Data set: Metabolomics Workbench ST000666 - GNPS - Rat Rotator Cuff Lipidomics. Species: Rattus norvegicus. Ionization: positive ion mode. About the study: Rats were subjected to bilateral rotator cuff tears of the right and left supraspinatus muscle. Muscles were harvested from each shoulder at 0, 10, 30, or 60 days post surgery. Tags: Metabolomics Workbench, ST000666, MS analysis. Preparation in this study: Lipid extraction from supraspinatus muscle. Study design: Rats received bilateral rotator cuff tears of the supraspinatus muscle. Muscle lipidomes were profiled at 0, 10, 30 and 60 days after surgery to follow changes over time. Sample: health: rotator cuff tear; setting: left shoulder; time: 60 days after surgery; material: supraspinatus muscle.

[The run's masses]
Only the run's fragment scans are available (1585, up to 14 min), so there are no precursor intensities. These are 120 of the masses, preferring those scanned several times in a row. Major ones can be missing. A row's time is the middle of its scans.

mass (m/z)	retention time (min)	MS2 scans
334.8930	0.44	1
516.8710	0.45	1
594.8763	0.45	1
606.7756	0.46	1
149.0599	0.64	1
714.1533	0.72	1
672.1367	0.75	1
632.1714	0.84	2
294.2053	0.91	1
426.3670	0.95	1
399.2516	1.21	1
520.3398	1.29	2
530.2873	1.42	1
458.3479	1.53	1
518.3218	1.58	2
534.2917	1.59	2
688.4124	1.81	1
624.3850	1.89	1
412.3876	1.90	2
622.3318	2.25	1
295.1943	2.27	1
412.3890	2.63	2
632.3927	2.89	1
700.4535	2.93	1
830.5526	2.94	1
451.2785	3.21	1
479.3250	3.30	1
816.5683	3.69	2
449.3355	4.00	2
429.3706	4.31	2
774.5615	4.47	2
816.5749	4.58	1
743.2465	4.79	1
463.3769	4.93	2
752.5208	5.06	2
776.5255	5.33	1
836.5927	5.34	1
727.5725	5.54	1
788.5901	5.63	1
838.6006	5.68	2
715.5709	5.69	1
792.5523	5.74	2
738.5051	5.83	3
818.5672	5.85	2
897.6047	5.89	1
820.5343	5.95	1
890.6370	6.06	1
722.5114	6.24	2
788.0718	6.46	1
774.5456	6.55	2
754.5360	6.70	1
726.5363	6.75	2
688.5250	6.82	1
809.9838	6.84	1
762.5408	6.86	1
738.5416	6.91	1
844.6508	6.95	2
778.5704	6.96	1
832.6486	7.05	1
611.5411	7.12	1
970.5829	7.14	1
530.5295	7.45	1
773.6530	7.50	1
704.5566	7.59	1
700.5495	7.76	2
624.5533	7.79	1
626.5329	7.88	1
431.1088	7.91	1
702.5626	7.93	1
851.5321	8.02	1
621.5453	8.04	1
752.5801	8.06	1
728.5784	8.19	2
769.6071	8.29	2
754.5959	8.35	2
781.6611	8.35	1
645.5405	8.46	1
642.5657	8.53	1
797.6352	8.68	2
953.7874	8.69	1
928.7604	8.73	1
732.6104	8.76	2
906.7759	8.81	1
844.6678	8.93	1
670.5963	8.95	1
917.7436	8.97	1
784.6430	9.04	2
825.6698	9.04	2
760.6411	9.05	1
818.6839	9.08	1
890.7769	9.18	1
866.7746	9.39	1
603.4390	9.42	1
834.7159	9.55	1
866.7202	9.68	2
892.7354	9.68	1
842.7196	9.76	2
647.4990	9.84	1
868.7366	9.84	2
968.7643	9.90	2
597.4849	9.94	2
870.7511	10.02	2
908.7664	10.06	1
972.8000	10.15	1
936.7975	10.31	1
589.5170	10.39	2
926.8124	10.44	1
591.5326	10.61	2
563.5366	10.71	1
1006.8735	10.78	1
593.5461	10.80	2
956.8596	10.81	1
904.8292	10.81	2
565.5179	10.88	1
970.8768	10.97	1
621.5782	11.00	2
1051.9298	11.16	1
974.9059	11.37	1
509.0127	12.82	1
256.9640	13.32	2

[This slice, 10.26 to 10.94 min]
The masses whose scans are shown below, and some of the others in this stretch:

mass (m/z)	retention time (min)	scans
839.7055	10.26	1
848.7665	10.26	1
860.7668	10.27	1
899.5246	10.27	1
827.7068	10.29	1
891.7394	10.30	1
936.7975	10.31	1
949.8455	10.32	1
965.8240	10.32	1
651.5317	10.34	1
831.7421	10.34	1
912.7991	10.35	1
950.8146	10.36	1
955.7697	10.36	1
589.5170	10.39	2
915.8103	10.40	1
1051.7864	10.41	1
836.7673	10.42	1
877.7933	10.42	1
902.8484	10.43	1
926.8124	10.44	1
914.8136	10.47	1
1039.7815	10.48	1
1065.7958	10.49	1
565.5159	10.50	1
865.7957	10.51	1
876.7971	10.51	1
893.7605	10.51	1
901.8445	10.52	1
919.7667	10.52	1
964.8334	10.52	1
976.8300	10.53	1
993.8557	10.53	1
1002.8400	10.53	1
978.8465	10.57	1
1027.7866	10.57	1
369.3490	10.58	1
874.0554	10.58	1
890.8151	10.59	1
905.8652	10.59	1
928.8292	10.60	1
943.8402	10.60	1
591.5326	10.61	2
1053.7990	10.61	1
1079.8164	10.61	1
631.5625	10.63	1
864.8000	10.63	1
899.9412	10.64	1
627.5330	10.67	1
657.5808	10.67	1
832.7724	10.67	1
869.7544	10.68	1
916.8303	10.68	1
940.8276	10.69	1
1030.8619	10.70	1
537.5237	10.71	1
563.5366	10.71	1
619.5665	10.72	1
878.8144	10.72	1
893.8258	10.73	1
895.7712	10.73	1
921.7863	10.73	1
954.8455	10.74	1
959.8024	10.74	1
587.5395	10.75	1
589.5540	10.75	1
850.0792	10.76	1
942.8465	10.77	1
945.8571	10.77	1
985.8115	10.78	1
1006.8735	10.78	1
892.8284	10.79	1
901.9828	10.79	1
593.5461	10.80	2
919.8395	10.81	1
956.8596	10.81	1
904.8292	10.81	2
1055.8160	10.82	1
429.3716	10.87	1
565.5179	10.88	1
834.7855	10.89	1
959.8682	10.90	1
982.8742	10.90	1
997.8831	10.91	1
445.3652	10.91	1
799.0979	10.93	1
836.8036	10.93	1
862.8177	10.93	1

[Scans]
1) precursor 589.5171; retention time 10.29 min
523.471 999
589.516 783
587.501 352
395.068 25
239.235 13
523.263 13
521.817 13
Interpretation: Tentative composition C38H69O4+. Estimated probability 0.59.
Annotated peaks: m/z 589.516 C38H69O4+ (precursor) | m/z 523.471 C33H63O4+ (loss of C5H6)

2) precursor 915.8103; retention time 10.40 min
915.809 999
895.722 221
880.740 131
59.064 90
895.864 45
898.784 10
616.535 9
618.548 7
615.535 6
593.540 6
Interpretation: Tentative composition C58H108NO6+. The selected precursor is its M+1 isotope peak.

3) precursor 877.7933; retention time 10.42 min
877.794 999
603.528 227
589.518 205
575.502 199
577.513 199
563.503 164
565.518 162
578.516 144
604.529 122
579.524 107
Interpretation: Tentative composition C54H105N2O6+. Another ion of the same compound would help confirm this. Estimated probability 0.52.
Annotated peaks: m/z 877.794 C54H105N2O6+ (precursor) | m/z 604.529 C38H70NO4+ | m/z 603.528 C34H71N2O6+ | m/z 578.516 C36H68NO4+ | m/z 577.513 C32H69N2O6+ | m/z 565.518 C36H69O4+

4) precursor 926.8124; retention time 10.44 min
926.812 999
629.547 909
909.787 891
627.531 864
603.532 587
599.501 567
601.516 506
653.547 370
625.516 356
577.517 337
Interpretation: Composition C59H108NO6+; not identified further. Estimated probability 0.99. Class: Glycerolipids.
Annotated peaks: m/z 926.812 C59H108NO6+ (precursor) | m/z 909.787 C59H105O6+ (loss of NH3) | m/z 653.547 C43H73O4+ | m/z 629.547 C41H73O4+ | m/z 627.531 C41H71O4+ | m/z 625.516 C41H69O4+ | m/z 603.532 C39H71O4+ | m/z 601.516 C39H69O4+ | m/z 599.501 C39H67O4+ | m/z 577.517 C37H69O4+

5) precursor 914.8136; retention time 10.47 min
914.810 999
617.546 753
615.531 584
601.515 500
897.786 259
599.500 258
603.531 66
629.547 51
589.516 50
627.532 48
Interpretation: Lipid: TG 55:4 (C58H104O6, [M+NH4]+).
Annotated peaks: m/z 914.810 C58H108NO6+ (precursor) | m/z 897.786 C58H105O6+ (loss of NH3) | m/z 629.547 C41H73O4+ | m/z 627.532 C41H71O4+ | m/z 615.531 C40H71O4+ | m/z 603.531 C39H71O4+ | m/z 599.500 C39H67O4+ | m/z 589.516 C38H69O4+

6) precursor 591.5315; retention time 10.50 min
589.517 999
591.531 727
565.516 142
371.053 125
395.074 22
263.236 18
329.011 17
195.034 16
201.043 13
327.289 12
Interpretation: Tentative formulas, best first: C38H71O4+ 0.60.

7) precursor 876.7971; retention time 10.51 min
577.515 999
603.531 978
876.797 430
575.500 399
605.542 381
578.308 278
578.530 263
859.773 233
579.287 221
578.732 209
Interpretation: Composition C55H106NO6+; not identified further. Estimated probability 0.99. Class: Glycerolipids.
Annotated peaks: m/z 876.797 C55H106NO6+ (precursor) | m/z 859.773 C55H103O6+ (loss of NH3) | m/z 605.542 C38H71NO4+• | m/z 577.515 C37H69O4+ | m/z 575.500 C37H67O4+

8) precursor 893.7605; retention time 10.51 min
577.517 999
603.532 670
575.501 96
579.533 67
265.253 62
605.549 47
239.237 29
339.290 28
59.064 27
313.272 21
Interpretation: Tentative composition C56H102NaO6+. Estimated probability 0.54.
Annotated peaks: m/z 265.253 C18H33O+

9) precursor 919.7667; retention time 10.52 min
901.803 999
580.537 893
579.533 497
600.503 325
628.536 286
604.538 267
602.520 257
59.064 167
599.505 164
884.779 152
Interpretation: Comes out with scan 5, and together they fit one molecule, C58H104O6, as [M+NH4]+ there and [M+Na]+ here. From this scan alone: Tentative composition C60H103O6+. A better scan would help confirm this.

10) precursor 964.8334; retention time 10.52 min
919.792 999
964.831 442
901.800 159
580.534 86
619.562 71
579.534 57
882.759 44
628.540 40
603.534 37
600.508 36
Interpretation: Tentative composition C62H110NO6+.

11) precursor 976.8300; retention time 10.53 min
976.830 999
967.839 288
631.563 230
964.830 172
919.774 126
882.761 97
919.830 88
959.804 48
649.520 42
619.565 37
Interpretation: Composition C63H110NO6+; not identified further. Estimated probability 0.94. Class: Glycerolipids.
Annotated peaks: m/z 976.830 C63H110NO6+ (precursor) | m/z 959.804 C63H107O6+ (loss of NH3) | m/z 919.830 C61H109NO4+• | m/z 919.774 C60H103O6+ (loss of C3H7N) | m/z 882.761 C56H100NO6+ (loss of C7H10) | m/z 649.520 C43H69O4+ | m/z 631.563 C41H75O4+ | m/z 619.565 C40H75O4+

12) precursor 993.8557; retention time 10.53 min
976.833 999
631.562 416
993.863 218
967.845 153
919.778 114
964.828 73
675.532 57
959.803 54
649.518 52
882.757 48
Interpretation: Composition C63H113N2O6+; not identified further. Another ion of the same compound would help confirm this. Estimated probability 0.91.
Annotated peaks: m/z 993.863 C63H113N2O6+ (precursor) | m/z 976.833 C63H110NO6+ (loss of NH3) | m/z 967.845 C61H111N2O6+ (loss of C2H2) | m/z 964.828 C62H110NO6+ (loss of CH3N) | m/z 919.778 C60H103O6+ (loss of C3H10N2) | m/z 882.757 C56H100NO6+ | m/z 675.532 C40H71N2O6+

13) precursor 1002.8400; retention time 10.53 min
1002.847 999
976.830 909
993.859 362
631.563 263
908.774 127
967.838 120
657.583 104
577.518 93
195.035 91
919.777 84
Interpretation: Tentative composition C65H112NO6+. Estimated probability 0.60.
Annotated peaks: m/z 1002.847 C65H112NO6+ (precursor) | m/z 976.830 C63H110NO6+ (loss of C2H2) | m/z 967.838 C65H109NO4+• | m/z 919.777 C60H103O6+ (loss of C5H9N) | m/z 908.774 C58H102NO6+ (loss of C7H10) | m/z 657.583 C43H77O4+ | m/z 631.563 C41H75O4+ | m/z 577.518 C37H69O4+

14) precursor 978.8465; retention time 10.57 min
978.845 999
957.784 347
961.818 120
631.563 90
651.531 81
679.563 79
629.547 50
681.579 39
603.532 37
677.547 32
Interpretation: triacylglycerol; TG 60:7; C63H108O6; [M+NH4]+.
Annotated peaks: m/z 978.845 C63H112NO6+ (precursor) | m/z 961.818 C63H109O6+ (loss of NH3) | m/z 681.579 C45H77O4+ | m/z 679.563 C45H75O4+ | m/z 677.547 C45H73O4+ | m/z 651.531 C43H71O4+ | m/z 631.563 C41H75O4+ | m/z 629.547 C41H73O4+ | m/z 603.532 C39H71O4+

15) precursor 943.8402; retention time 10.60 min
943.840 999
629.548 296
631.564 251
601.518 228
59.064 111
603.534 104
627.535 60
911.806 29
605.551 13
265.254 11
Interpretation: Composition C59H111N2O6+; not identified further. Another ion of the same compound would help confirm this. Estimated probability 0.98.

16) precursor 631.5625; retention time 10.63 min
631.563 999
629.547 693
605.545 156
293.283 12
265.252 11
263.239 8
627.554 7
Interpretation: Likely inorganic or metal-containing ion. Estimated probability 0.80.

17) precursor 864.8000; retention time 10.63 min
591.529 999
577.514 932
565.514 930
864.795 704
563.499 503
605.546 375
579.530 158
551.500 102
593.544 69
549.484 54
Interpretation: Lipid: TG 51:1 (C54H102O6, [M+NH4]+).
Annotated peaks: m/z 864.795 C54H106NO6+ (precursor) | m/z 605.546 C39H73O4+ | m/z 551.500 C35H67O4+ | m/z 549.484 C35H65O4+

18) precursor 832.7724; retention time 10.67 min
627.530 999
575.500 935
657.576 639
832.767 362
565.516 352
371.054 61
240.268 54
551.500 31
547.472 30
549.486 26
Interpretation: Tentative composition C53H102NO5+.

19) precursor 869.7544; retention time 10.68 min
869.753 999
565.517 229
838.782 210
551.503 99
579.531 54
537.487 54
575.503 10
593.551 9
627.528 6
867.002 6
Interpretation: Comes out with scan 17, and together they fit one molecule, C54H102O6, as [M+NH4]+ there and [M+Na]+ here. Going by this scan only: Tentative composition C56H101O6+.
Annotated peaks: m/z 869.753 C56H101O6+ (precursor) | m/z 579.531 C37H71O4+ | m/z 575.503 C37H67O4+ | m/z 565.517 C36H69O4+ | m/z 551.503 C35H67O4+ | m/z 537.487 C34H65O4+

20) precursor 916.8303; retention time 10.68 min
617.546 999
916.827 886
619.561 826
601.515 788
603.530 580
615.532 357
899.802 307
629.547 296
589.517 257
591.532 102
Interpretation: Lipid: TG 55:3 (C58H106O6, [M+NH4]+).
Annotated peaks: m/z 916.827 C58H110NO6+ (precursor) | m/z 899.802 C58H107O6+ (loss of NH3) | m/z 629.547 C41H73O4+ | m/z 615.532 C40H71O4+ | m/z 591.532 C38H71O4+ | m/z 589.517 C38H69O4+

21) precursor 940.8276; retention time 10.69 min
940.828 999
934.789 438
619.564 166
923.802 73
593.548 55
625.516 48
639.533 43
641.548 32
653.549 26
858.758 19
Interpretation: triacylglycerol; TG 57:5; C60H106O6; [M+NH4]+. Only the total of carbons and double bonds is known.
Annotated peaks: m/z 940.828 C60H110NO6+ (precursor) | m/z 923.802 C60H107O6+ (loss of NH3) | m/z 858.758 C54H100NO6+ (loss of C6H10) | m/z 653.549 C43H73O4+ | m/z 641.548 C42H73O4+ | m/z 639.533 C42H71O4+ | m/z 625.516 C41H69O4+ | m/z 619.564 C40H75O4+ | m/z 593.548 C38H73O4+

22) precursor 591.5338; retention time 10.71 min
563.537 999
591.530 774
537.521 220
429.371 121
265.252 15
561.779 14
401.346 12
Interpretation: Tentative composition C38H71O4+. A better scan would help confirm this. Estimated probability 0.60.
Annotated peaks: m/z 591.530 C38H71O4+ (precursor) | m/z 563.537 C37H71O3+ (loss of CO) | m/z 537.521 C35H69O3+ (loss of C3H2O)

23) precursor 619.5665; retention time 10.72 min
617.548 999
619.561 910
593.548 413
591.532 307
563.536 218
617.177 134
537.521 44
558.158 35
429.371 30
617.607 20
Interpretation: Likely inorganic or metal-containing ion. Estimated probability 0.80.

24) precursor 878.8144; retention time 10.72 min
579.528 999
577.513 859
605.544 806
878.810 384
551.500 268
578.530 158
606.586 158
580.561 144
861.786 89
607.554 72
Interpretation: Composition C55H108NO6+; not identified further. A better scan would help confirm this.

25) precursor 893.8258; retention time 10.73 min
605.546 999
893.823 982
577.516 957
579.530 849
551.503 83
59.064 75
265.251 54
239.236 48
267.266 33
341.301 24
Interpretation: Tentative composition C55H109N2O6+. Another ion of the same compound would help confirm this. Estimated probability 0.63.
Annotated peaks: m/z 893.823 C55H109N2O6+ (precursor) | m/z 551.503 C35H67O4+ | m/z 239.236 C16H31O+

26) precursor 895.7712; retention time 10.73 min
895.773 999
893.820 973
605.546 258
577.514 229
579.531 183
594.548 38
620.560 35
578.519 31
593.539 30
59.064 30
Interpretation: Composition C56H104NaO6+; not identified further. A better scan would help confirm this.

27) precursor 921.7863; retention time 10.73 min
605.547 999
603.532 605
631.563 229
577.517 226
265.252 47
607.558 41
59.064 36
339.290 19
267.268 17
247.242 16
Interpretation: Comes out with scan 20, and the two masses fit one molecule, C58H106O6, as [M+NH4]+ there and [M+Na]+ here. That would make the ion C58H106NaO6+.
Annotated peaks: m/z 265.252 C18H33O+

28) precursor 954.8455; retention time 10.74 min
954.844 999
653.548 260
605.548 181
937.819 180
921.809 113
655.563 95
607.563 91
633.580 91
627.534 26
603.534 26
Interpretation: Composition C61H112NO6+; not identified further. Estimated probability 1.00. Class: Glycerolipids.
Annotated peaks: m/z 954.844 C61H112NO6+ (precursor) | m/z 937.819 C61H109O6+ (loss of NH3) | m/z 921.809 C60H107NO5+• | m/z 655.563 C43H75O4+ | m/z 653.548 C43H73O4+ | m/z 633.580 C41H77O4+ | m/z 627.534 C41H71O4+ | m/z 607.563 C39H75O4+ | m/z 605.548 C39H73O4+ | m/z 603.534 C39H71O4+

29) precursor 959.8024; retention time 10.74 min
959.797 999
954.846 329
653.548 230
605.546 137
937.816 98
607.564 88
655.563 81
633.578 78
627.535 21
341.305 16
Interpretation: Tentative composition C61H108NaO6+. Estimated probability 0.80.
Annotated peaks: m/z 959.797 C61H108NaO6+ (precursor) | m/z 605.546 C37H74NaO4+ | m/z 341.305 C21H41O3+

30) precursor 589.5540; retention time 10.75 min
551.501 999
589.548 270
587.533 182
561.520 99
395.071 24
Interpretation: Tentative composition C39H73O3+. Much of the strong signal is not assigned to this ion.

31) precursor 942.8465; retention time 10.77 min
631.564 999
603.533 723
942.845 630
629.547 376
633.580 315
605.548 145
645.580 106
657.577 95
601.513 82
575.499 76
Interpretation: Level 3: TG 57:4 | C60H108O6 | [M+NH4]+.
Annotated peaks: m/z 942.845 C60H112NO6+ (precursor) | m/z 657.577 C43H77O4+ | m/z 645.580 C42H77O4+ | m/z 633.580 C41H77O4+ | m/z 631.564 C41H75O4+ | m/z 629.547 C41H73O4+ | m/z 605.548 C39H73O4+ | m/z 603.533 C39H71O4+

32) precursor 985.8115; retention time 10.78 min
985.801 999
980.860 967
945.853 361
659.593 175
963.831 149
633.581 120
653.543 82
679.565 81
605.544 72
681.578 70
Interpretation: Composition C63H110NaO6+; not identified further. Another ion of the same compound would help confirm this. Much of the strong signal is not assigned to this ion.

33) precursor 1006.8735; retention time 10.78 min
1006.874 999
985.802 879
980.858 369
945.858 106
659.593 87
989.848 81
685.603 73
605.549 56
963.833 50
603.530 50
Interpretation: Tentative composition C65H116NO6+. A better scan would help confirm this.

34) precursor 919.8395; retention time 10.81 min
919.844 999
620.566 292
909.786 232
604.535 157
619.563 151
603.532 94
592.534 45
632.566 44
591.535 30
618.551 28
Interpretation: Tentative composition C57H111N2O6+. Another ion of the same compound would help confirm this.

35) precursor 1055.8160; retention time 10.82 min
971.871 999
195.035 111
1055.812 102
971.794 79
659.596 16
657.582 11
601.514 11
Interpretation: Tentative composition C66H112NaO8+. Another ion of the same compound would help confirm this. Much of the strong signal is not assigned to this ion.

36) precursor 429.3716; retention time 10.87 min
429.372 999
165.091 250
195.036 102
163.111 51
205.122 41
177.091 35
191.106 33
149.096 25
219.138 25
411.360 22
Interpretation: Composition C29H49O2+; not identified further. Estimated probability 0.99. Class: Prenol lipids.
Chance of each structure: 0.12 Cc1c(C)c2c(c(C)c1O)C=CC(C)(CCCC(C)CCCC(C)CCCC(C)C)O2 as [M+H]+ | 0.09 Tocopherylquinone, CC1=C(C)C(=O)C(CCC(C)(O)CCCC(C)CCCC(C)CCCC(C)C)=C(C)C1=O as [M+H-H2O]+ | 0.04 Cc1c(C)c2c(c(C)c1O)CCC(C)(CCCC(C)CCCC(C)CCCC(C)(C)O)O2 as [M+H-H2O]+ | 0.03 13-hydroxy-alpha-tocopherol, Cc1c(C)c2c(c(C)c1O)CCC(C)(CCCC(C)CCCC(C)CCCC(C)CO)O2 as [M+H-H2O]+ | 0.72 not listed
Annotated peaks: m/z 429.372 C29H49O2+ (precursor) | m/z 411.360 C29H47O+ (loss of H2O) | m/z 219.138 C14H19O2+ | m/z 205.122 C13H17O2+ | m/z 191.106 C12H15O2+ | m/z 177.091 C11H13O2+ | m/z 165.091 C10H13O2+ | m/z 163.111 C11H15O+ | m/z 149.096 C10H13O+

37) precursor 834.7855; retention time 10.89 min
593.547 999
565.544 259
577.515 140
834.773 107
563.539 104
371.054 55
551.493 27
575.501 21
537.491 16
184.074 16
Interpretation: Tentative composition C53H104NO5+. A better scan would help confirm this. Estimated probability 0.74.
Annotated peaks: m/z 593.547 C38H73O4+ | m/z 577.515 C37H69O4+ | m/z 563.539 C37H71O3+

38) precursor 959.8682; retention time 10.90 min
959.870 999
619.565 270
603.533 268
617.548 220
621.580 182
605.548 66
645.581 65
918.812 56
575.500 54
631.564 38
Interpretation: Composition C60H115N2O6+; not identified further. Another ion of the same compound would help confirm this. Estimated probability 0.93.
Annotated peaks: m/z 959.870 C60H115N2O6+ (precursor) | m/z 621.580 C40H77O4+

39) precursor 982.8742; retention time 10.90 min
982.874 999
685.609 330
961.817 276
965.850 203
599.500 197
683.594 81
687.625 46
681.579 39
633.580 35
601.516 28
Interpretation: Lipid: TG 60:5 (C63H112O6, [M+NH4]+).
Annotated peaks: m/z 982.874 C63H116NO6+ (precursor) | m/z 965.850 C63H113O6+ (loss of NH3) | m/z 687.625 C45H83O4+ | m/z 685.609 C45H81O4+ | m/z 683.594 C45H79O4+ | m/z 681.579 C45H77O4+ | m/z 633.580 C41H77O4+ | m/z 601.516 C39H69O4+ | m/z 599.500 C39H67O4+

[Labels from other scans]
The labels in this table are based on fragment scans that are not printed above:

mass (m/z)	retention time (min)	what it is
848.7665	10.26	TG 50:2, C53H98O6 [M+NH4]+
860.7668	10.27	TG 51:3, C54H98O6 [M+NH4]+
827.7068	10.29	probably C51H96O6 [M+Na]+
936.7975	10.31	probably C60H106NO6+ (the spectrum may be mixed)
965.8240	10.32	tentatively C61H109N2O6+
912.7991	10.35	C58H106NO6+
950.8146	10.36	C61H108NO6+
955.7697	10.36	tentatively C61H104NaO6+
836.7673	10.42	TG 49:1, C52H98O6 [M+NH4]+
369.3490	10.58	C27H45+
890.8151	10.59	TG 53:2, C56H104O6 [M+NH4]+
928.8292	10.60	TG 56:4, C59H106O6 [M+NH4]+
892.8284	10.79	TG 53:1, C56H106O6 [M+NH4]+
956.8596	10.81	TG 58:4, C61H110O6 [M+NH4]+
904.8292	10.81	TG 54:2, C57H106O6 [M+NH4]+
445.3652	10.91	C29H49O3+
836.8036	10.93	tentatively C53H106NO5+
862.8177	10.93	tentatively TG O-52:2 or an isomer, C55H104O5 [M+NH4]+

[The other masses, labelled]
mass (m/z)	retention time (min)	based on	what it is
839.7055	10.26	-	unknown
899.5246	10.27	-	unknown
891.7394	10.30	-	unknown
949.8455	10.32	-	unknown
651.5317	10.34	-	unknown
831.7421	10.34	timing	probably [M+H]+ of the molecule that gives 848.7665 (TG 50:2)
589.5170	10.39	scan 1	tentatively C38H69O4+
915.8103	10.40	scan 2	perhaps an isotope peak of C58H108NO6+
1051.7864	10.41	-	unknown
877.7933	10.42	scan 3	tentatively C54H105N2O6+
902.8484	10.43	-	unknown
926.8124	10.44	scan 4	C59H108NO6+
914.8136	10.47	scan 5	TG 55:4, C58H104O6 [M+NH4]+
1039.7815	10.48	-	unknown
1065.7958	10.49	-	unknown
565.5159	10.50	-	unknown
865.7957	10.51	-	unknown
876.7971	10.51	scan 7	C55H106NO6+
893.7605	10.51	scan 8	tentatively C56H102NaO6+
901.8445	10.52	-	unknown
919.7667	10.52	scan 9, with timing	tentatively C60H103O6+, though it may just be [M+Na]+ of the molecule that gives 914.8136 (TG 55:4)
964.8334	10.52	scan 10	tentatively C62H110NO6+
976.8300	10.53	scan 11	C63H110NO6+
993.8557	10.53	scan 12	probably C63H113N2O6+
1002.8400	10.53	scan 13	tentatively C65H112NO6+
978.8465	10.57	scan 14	TG 60:7, C63H108O6 [M+NH4]+
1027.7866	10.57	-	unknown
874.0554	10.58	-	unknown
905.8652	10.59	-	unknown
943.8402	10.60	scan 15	probably C59H111N2O6+
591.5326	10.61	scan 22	tentatively C38H71O4+
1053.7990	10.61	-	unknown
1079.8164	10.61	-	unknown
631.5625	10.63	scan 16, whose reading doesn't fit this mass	unknown
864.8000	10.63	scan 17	TG 51:1, C54H102O6 [M+NH4]+
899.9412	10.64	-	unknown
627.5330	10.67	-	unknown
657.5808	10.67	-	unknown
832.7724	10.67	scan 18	tentatively C53H102NO5+
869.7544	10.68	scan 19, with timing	tentatively C56H101O6+, though it may just be [M+Na]+ of the molecule that gives 864.8000 (TG 51:1)
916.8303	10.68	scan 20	TG 55:3, C58H106O6 [M+NH4]+
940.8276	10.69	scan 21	TG 57:5, C60H106O6 [M+NH4]+
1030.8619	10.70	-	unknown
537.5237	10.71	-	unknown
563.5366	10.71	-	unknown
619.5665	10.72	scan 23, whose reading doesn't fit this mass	unknown
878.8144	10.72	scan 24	probably C55H108NO6+
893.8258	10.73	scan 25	tentatively C55H109N2O6+
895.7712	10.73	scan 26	probably C56H104NaO6+
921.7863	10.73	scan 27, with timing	probably [M+Na]+ of the molecule that gives 916.8303 (TG 55:3)
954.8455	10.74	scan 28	C61H112NO6+
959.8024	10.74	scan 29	tentatively C61H108NaO6+
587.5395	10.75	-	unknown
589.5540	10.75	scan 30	tentatively C39H73O3+ (the spectrum may be mixed)
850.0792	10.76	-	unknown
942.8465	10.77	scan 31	TG 57:4, C60H108O6 [M+NH4]+
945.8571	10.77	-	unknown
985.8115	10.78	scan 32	probably C63H110NaO6+ (the spectrum may be mixed)
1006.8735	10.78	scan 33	tentatively C65H116NO6+
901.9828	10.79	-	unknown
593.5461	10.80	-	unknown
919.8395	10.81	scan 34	tentatively C57H111N2O6+
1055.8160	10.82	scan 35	tentatively C66H112NaO8+ (the spectrum may be mixed)
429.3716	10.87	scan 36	C29H49O2+
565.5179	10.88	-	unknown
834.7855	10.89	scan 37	tentatively C53H104NO5+
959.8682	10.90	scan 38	probably C60H115N2O6+
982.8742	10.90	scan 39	TG 60:5, C63H112O6 [M+NH4]+
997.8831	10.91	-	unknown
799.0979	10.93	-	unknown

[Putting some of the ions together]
- At 10.26 min, 2 masses probably come from one molecule, TG 50:2 (C53H98O6): 848.7665 [M+NH4]+ and 831.7421 [M+H]+.
- At 10.68 min, 2 masses probably come from one molecule, TG 55:3 (C58H106O6): 916.8303 [M+NH4]+ and 921.7863 [M+Na]+.